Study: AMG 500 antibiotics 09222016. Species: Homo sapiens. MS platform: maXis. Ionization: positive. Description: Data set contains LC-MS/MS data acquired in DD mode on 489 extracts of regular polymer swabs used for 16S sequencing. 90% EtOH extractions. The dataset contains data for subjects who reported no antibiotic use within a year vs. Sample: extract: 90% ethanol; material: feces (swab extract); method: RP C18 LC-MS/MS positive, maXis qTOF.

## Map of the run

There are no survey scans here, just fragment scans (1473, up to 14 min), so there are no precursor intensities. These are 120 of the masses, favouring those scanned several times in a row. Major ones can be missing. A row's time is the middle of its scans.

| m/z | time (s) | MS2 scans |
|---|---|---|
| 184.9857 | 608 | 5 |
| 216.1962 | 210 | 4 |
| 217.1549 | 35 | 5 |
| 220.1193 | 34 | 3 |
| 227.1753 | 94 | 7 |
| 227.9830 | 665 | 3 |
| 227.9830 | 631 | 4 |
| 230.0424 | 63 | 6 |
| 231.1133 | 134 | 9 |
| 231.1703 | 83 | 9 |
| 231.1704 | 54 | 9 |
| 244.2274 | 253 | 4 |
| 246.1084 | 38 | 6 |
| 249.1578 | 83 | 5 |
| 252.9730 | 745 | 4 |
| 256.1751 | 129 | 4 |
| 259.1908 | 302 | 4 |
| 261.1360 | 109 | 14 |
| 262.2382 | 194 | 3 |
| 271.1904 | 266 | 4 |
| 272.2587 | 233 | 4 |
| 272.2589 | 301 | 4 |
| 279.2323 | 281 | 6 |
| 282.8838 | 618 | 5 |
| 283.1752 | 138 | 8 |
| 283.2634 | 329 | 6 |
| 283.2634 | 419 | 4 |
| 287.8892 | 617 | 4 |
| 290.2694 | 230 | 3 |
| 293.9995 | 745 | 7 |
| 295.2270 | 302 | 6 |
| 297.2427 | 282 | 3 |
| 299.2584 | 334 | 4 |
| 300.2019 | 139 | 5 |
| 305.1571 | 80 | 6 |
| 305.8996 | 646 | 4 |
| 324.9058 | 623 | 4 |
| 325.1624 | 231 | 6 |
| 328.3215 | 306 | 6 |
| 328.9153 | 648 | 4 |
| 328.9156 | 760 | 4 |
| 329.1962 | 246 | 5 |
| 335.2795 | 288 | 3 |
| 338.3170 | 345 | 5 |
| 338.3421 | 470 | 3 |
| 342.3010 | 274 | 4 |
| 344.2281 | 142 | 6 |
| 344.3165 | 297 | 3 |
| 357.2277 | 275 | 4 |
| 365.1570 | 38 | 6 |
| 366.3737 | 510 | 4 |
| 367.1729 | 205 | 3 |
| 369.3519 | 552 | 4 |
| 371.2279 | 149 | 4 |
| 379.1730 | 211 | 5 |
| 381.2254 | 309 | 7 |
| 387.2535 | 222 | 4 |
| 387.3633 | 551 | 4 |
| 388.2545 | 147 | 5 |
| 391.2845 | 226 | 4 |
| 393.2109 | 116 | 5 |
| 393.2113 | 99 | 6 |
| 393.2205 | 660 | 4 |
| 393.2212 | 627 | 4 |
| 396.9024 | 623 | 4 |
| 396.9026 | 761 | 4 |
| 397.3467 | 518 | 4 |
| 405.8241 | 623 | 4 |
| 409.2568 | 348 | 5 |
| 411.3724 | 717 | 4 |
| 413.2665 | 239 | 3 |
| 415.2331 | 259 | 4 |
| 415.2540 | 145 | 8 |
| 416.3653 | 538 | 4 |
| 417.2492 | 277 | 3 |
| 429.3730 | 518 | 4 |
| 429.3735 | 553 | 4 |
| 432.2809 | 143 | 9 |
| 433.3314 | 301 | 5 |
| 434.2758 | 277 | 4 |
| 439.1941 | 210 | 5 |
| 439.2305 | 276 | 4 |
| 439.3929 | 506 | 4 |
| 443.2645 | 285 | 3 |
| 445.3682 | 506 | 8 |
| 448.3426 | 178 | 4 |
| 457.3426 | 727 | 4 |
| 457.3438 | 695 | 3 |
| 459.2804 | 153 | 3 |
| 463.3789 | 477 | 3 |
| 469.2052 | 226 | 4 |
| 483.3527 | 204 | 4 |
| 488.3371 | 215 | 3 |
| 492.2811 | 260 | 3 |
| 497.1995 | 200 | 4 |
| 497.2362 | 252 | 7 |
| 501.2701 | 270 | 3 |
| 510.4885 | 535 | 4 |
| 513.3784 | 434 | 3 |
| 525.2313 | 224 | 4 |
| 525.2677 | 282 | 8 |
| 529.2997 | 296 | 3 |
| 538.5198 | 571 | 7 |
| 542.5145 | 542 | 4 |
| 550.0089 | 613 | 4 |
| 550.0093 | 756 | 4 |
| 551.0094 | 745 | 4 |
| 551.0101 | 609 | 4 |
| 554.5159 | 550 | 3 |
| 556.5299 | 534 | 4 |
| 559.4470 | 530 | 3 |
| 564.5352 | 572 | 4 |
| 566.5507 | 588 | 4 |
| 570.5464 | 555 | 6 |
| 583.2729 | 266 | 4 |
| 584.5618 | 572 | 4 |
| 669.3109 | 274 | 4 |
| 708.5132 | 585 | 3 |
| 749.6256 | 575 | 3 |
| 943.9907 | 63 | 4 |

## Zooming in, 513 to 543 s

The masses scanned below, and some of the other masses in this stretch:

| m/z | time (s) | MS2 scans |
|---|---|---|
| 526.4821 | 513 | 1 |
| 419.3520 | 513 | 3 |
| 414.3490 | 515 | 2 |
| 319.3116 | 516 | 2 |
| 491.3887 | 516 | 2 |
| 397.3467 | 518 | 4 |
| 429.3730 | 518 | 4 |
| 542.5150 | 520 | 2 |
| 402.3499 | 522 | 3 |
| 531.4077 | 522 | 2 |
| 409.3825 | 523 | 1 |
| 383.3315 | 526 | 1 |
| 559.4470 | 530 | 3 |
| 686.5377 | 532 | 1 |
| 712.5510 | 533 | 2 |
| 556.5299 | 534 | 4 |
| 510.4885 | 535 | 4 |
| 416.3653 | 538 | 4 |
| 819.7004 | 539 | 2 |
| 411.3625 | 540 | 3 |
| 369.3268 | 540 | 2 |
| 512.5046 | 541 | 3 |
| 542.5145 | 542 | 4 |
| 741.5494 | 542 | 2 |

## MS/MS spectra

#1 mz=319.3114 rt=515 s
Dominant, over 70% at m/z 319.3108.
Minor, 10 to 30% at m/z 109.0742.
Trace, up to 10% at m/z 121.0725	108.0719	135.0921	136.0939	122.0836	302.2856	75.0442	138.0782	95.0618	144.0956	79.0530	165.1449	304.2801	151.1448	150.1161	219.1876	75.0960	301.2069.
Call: Best ion formula, uncertain: C21H39N2+. A better scan would help confirm this.

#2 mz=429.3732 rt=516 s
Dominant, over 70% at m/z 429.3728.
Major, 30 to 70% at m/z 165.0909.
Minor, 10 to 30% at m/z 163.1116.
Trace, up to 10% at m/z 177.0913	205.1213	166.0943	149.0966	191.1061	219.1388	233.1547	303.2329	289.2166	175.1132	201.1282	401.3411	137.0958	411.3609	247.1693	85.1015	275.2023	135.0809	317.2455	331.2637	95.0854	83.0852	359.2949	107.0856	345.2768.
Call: Ion C29H49O2+, likely [M+H]+ of C29H48O2; structure open. Estimated probability 0.72. Likely class: Prenol lipids.
Annotated peaks:
- 149.0966: C10H13O+
- 163.1116: C11H15O+
- 165.0909: C10H13O2+
- 177.0913: C11H13O2+
- 191.1061: C12H15O2+
- 205.1213: C13H17O2+
- 289.2166: C19H29O2+
- 429.3728: C29H49O2+ (precursor)

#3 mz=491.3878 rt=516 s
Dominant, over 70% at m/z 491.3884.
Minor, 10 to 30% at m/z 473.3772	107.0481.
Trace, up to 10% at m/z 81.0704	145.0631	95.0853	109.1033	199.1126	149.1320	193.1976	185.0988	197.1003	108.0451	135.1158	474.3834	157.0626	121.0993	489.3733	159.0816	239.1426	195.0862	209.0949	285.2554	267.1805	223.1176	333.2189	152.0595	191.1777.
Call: By mass alone: 149.1320 C11H17+, 95.0853 C7H11+. No confident formula. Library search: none.

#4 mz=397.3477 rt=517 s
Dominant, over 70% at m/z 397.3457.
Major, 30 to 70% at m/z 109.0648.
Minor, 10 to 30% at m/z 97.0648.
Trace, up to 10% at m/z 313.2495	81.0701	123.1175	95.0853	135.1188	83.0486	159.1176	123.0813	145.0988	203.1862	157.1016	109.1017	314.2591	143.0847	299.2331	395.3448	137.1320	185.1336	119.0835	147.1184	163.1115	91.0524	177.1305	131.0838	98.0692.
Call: Ion C28H45O+, likely [M+H]+ of C28H44O; structure open. Estimated probability 0.87. Likely class: Steroids and steroid derivatives. A better scan would help confirm this.
Chance of each structure for C28H44O [M+H]+:
- CC(C)C(C)C=CC(C)C1CCC2C3CCC4=CC(=O)CCC4(C)C3CCC12C: 0.37
- CCC(C=CCC1CCC2C3CCC4=CC(=O)CCC4(C)C3CCC12C)C(C)C: 0.05
- CC(C)=CCCC(C)(C)C1CCC2C3CCC4=CC(=O)CCC4(C)C3CCC21C: 0.03
- not listed: 0.55
Annotated peaks:
- 81.0701: C6H9+
- 83.0486: C5H7O+
- 95.0853: C7H11+
- 97.0648: C6H9O+
- 109.0648: C7H9O+
- 109.1017: C8H13+
- 123.1175: C9H15+
- 137.1320: C10H17+
- 143.0847: C11H11+
- 157.1016: C12H13+
- 163.1115: C11H15O+
- 397.3457: C28H45O+ (precursor)

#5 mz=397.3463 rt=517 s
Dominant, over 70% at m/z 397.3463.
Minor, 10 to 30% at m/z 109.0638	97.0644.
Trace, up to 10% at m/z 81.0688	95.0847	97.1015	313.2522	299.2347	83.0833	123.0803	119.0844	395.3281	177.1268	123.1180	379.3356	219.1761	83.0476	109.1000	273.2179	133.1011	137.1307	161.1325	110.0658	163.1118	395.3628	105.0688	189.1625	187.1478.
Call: Ion C28H45O+, likely [M+H]+ of C28H44O; structure open. Estimated probability 0.93. Likely class: Steroids and steroid derivatives.
Annotated peaks:
- 81.0688: C6H9+
- 95.0847: C7H11+
- 97.0644: C6H9O+
- 97.1015: C7H13+
- 105.0688: C8H9+
- 109.0638: C7H9O+
- 109.1000: C8H13+
- 119.0844: C9H11+
- 123.0803: C8H11O+
- 133.1011: C10H13+
- 161.1325: C12H17+
- 163.1118: C11H15O+
- 177.1268: C12H17O+
- 187.1478: C14H19+
- 189.1625: C14H21+
- 313.2522: C22H33O+ loss of C6H12
- 379.3356: C28H43+ loss of H2O
- 397.3463: C28H45O+ (precursor)

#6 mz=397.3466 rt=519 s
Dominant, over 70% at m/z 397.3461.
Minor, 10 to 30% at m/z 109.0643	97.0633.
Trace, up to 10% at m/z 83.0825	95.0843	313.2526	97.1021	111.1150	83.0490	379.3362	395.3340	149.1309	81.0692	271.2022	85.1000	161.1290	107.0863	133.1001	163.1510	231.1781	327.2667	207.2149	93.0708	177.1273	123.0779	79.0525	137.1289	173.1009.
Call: Ion C28H45O+, likely [M+H]+ of C28H44O; structure open. Estimated probability 0.92. Likely class: Steroids and steroid derivatives. A better scan would help confirm this.
Chance of each structure for C28H44O [M+H]+:
- CC(C)C(C)C=CC(C)C1CCC2C3CCC4=CC(=O)CCC4(C)C3CCC12C: 0.41
- CCC(C=CCC1CCC2C3CCC4=CC(=O)CCC4(C)C3CCC12C)C(C)C: 0.06
- CC(C)=CCCC(C)(C)C1CCC2C3CCC4=CC(=O)CCC4(C)C3CCC21C: 0.03
- not listed: 0.50
Annotated peaks:
- 81.0692: C6H9+
- 83.0490: C5H7O+
- 85.1000: C6H13+
- 95.0843: C7H11+
- 107.0863: C8H11+
- 109.0643: C7H9O+
- 133.1001: C10H13+
- 177.1273: C12H17O+
- 313.2526: C22H33O+ loss of C6H12
- 327.2667: C23H35O+ loss of C5H10
- 379.3362: C28H43+ loss of H2O
- 397.3461: C28H45O+ (precursor)

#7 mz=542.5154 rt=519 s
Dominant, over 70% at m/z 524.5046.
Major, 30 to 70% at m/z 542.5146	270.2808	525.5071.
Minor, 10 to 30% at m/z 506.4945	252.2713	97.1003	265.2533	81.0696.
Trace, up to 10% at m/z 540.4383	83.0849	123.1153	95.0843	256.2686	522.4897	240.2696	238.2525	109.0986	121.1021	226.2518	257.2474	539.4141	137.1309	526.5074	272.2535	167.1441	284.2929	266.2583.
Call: Composition C33H68NO4+; not identified further.

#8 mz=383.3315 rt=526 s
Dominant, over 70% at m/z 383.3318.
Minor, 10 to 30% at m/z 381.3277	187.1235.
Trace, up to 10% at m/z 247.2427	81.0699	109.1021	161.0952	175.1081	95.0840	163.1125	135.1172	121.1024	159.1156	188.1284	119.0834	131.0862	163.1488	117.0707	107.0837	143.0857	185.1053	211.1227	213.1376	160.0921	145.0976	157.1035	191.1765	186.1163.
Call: Best ion formula, uncertain: C27H43O+. A better scan would help confirm this.

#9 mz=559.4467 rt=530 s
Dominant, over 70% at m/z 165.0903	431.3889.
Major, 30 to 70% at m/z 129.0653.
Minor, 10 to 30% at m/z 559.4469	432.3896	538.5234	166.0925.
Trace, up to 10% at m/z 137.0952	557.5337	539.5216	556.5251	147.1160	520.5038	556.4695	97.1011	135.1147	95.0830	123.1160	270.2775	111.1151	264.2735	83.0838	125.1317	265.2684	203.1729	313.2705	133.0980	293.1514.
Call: Ion C34H59N2O4+, likely [M+H]+ of C34H58N2O4; structure open. Estimated probability 0.92. Likely class: Prenol lipids.
Annotated peaks:
- 97.1011: C7H13+
- 123.1160: C9H15+
- 125.1317: C9H17+
- 129.0653: C5H9N2O2+
- 137.0952: C9H13O+
- 147.1160: C11H15+
- 165.0903: C10H13O2+
- 431.3889: C29H51O2+
- 559.4469: C34H59N2O4+ (precursor)

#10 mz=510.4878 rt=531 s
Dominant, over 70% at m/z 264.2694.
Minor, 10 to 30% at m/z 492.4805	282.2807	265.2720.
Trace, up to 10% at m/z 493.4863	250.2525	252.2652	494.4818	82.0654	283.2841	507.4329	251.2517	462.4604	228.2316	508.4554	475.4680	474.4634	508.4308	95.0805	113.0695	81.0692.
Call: Composition C32H64NO3+; not identified further. A better scan would help confirm this.

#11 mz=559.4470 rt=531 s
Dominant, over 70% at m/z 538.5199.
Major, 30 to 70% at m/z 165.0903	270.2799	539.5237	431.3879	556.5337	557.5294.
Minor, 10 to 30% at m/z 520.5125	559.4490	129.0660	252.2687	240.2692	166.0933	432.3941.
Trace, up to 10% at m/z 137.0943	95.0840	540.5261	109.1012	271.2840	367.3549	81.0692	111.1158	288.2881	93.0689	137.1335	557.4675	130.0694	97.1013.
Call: Best ion formula, uncertain: C34H59N2O4+.

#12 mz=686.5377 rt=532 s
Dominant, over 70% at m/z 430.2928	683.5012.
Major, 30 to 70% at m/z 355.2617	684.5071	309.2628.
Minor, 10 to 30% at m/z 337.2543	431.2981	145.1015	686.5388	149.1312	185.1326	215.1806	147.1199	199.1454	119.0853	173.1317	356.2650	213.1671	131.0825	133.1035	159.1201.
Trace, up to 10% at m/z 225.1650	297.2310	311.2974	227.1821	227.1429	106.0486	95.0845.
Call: By mass alone: 173.1317 C13H17+, 119.0853 C9H11+. No confident formula. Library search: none.

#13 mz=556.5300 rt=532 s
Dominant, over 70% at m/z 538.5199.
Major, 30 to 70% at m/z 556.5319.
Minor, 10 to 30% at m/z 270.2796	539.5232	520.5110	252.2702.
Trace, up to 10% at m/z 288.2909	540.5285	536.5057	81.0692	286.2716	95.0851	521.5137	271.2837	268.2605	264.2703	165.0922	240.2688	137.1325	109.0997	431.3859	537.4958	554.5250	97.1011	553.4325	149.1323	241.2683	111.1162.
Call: Ion C34H70NO4+, likely [M+H]+ of C34H69NO4; structure open. A better scan would help confirm this. Estimated probability 0.74.
Annotated peaks:
- 81.0692: C6H9+
- 95.0851: C7H11+
- 538.5199: C34H68NO3+ loss of H2O

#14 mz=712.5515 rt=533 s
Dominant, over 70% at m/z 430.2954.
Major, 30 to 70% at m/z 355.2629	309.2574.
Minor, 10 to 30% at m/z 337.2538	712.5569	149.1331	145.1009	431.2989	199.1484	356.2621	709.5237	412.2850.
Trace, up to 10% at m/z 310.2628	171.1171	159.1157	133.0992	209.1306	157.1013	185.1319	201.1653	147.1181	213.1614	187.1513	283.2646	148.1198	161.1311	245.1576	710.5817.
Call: Ion C44H74NO6+, likely [M+H]+ of C44H73NO6; structure open. Estimated probability 0.90. Likely class: Steroids and steroid derivatives.
Chance of each structure for C44H73NO6 [M+H]+:
- CCCCCCCCC=CCCCCCCCC(=O)OC1CCC2(C)C(CCC3C2CC(=O)C2(C)C(C(C)CCC(=O)NCC(=O)O)CCC32)C1 (in silico): 0.16
- not listed: 0.84
Annotated peaks:
- 145.1009: C11H13+
- 149.1331: C11H17+
- 157.1013: C12H13+
- 159.1157: C12H15+
- 171.1171: C13H15+
- 185.1319: C14H17+
- 199.1484: C15H19+
- 309.2574: C23H33+
- 355.2629: C24H35O2+
- 412.2850: C26H38NO3+
- 430.2954: C26H40NO4+
- 712.5569: C44H74NO6+ (precursor)

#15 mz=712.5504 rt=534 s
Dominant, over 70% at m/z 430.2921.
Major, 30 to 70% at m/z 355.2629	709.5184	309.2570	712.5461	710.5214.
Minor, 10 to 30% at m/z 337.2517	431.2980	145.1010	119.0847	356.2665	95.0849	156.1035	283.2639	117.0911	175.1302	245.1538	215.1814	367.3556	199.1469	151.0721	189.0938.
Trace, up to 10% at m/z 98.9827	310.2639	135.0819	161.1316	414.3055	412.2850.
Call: Composition C44H74NO6+; not identified further. A better scan would help confirm this.

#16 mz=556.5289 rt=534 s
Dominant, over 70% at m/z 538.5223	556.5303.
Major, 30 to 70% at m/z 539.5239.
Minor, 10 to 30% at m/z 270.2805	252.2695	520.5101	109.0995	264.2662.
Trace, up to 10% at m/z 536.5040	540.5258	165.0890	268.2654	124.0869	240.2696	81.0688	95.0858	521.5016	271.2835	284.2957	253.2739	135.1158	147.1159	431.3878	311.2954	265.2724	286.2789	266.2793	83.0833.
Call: Composition C34H70NO4+; not identified further. A better scan would help confirm this.

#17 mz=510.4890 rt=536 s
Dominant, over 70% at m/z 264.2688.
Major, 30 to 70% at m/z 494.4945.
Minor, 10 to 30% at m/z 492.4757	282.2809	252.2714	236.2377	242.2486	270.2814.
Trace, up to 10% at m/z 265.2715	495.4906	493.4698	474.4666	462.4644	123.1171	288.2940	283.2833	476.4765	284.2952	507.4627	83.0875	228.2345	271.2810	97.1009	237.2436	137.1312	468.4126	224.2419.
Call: Probably Cer 32:1;O2, C32H63NO3, as [M+H]+. Estimated probability 0.75.
Annotated peaks:
- 123.1171: C9H15+
- 236.2377: C16H30N+
- 264.2688: C18H34N+
- 474.4666: C32H60NO+ loss of 2 H2O
- 492.4757: C32H62NO2+ loss of H2O

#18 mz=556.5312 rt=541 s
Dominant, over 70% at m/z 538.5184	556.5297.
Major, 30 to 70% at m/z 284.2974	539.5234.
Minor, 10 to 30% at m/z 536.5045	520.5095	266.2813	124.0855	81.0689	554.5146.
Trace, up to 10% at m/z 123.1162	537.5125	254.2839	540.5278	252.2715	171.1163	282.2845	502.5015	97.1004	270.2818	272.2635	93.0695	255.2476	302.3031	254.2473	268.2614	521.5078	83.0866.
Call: Ion C34H70NO4+, likely [M+H]+ of C34H69NO4; structure open. Estimated probability 0.96. Likely class: Sphingolipids.
Annotated peaks:
- 81.0689: C6H9+
- 93.0695: C7H9+
- 97.1004: C7H13+
- 123.1162: C9H15+
- 171.1163: C13H15+
- 254.2473: C16H32NO+
- 254.2839: C17H36N+
- 520.5095: C34H66NO2+ loss of 2 H2O
- 538.5184: C34H68NO3+ loss of H2O
- 556.5297: C34H70NO4+ (precursor)

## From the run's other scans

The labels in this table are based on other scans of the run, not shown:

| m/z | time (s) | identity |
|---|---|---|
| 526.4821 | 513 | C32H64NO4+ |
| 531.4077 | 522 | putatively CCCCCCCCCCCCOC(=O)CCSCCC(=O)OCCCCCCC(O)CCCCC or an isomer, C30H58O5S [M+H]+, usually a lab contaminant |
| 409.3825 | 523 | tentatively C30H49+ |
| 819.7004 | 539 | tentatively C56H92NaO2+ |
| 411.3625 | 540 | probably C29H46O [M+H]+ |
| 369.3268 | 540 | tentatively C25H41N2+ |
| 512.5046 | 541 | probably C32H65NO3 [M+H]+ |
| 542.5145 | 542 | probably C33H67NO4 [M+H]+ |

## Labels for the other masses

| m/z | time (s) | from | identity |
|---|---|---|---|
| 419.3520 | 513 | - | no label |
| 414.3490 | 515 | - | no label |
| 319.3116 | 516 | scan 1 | tentatively C21H39N2+ |
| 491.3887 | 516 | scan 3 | no label |
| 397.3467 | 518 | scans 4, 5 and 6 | probably C28H44O [M+H]+ |
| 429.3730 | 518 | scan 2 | probably C29H48O2 [M+H]+ |
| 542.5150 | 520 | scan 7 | probably C33H68NO4+ |
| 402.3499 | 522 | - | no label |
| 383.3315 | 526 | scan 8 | tentatively C27H43O+ |
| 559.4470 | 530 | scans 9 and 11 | probably C34H58N2O4 [M+H]+ |
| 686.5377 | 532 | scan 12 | no label |
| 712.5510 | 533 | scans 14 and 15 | probably C44H73NO6 [M+H]+ |
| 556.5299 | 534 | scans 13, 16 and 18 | probably C34H69NO4 [M+H]+ |
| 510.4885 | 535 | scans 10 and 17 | likely Cer 32:1;O2, C32H63NO3 [M+H]+ |
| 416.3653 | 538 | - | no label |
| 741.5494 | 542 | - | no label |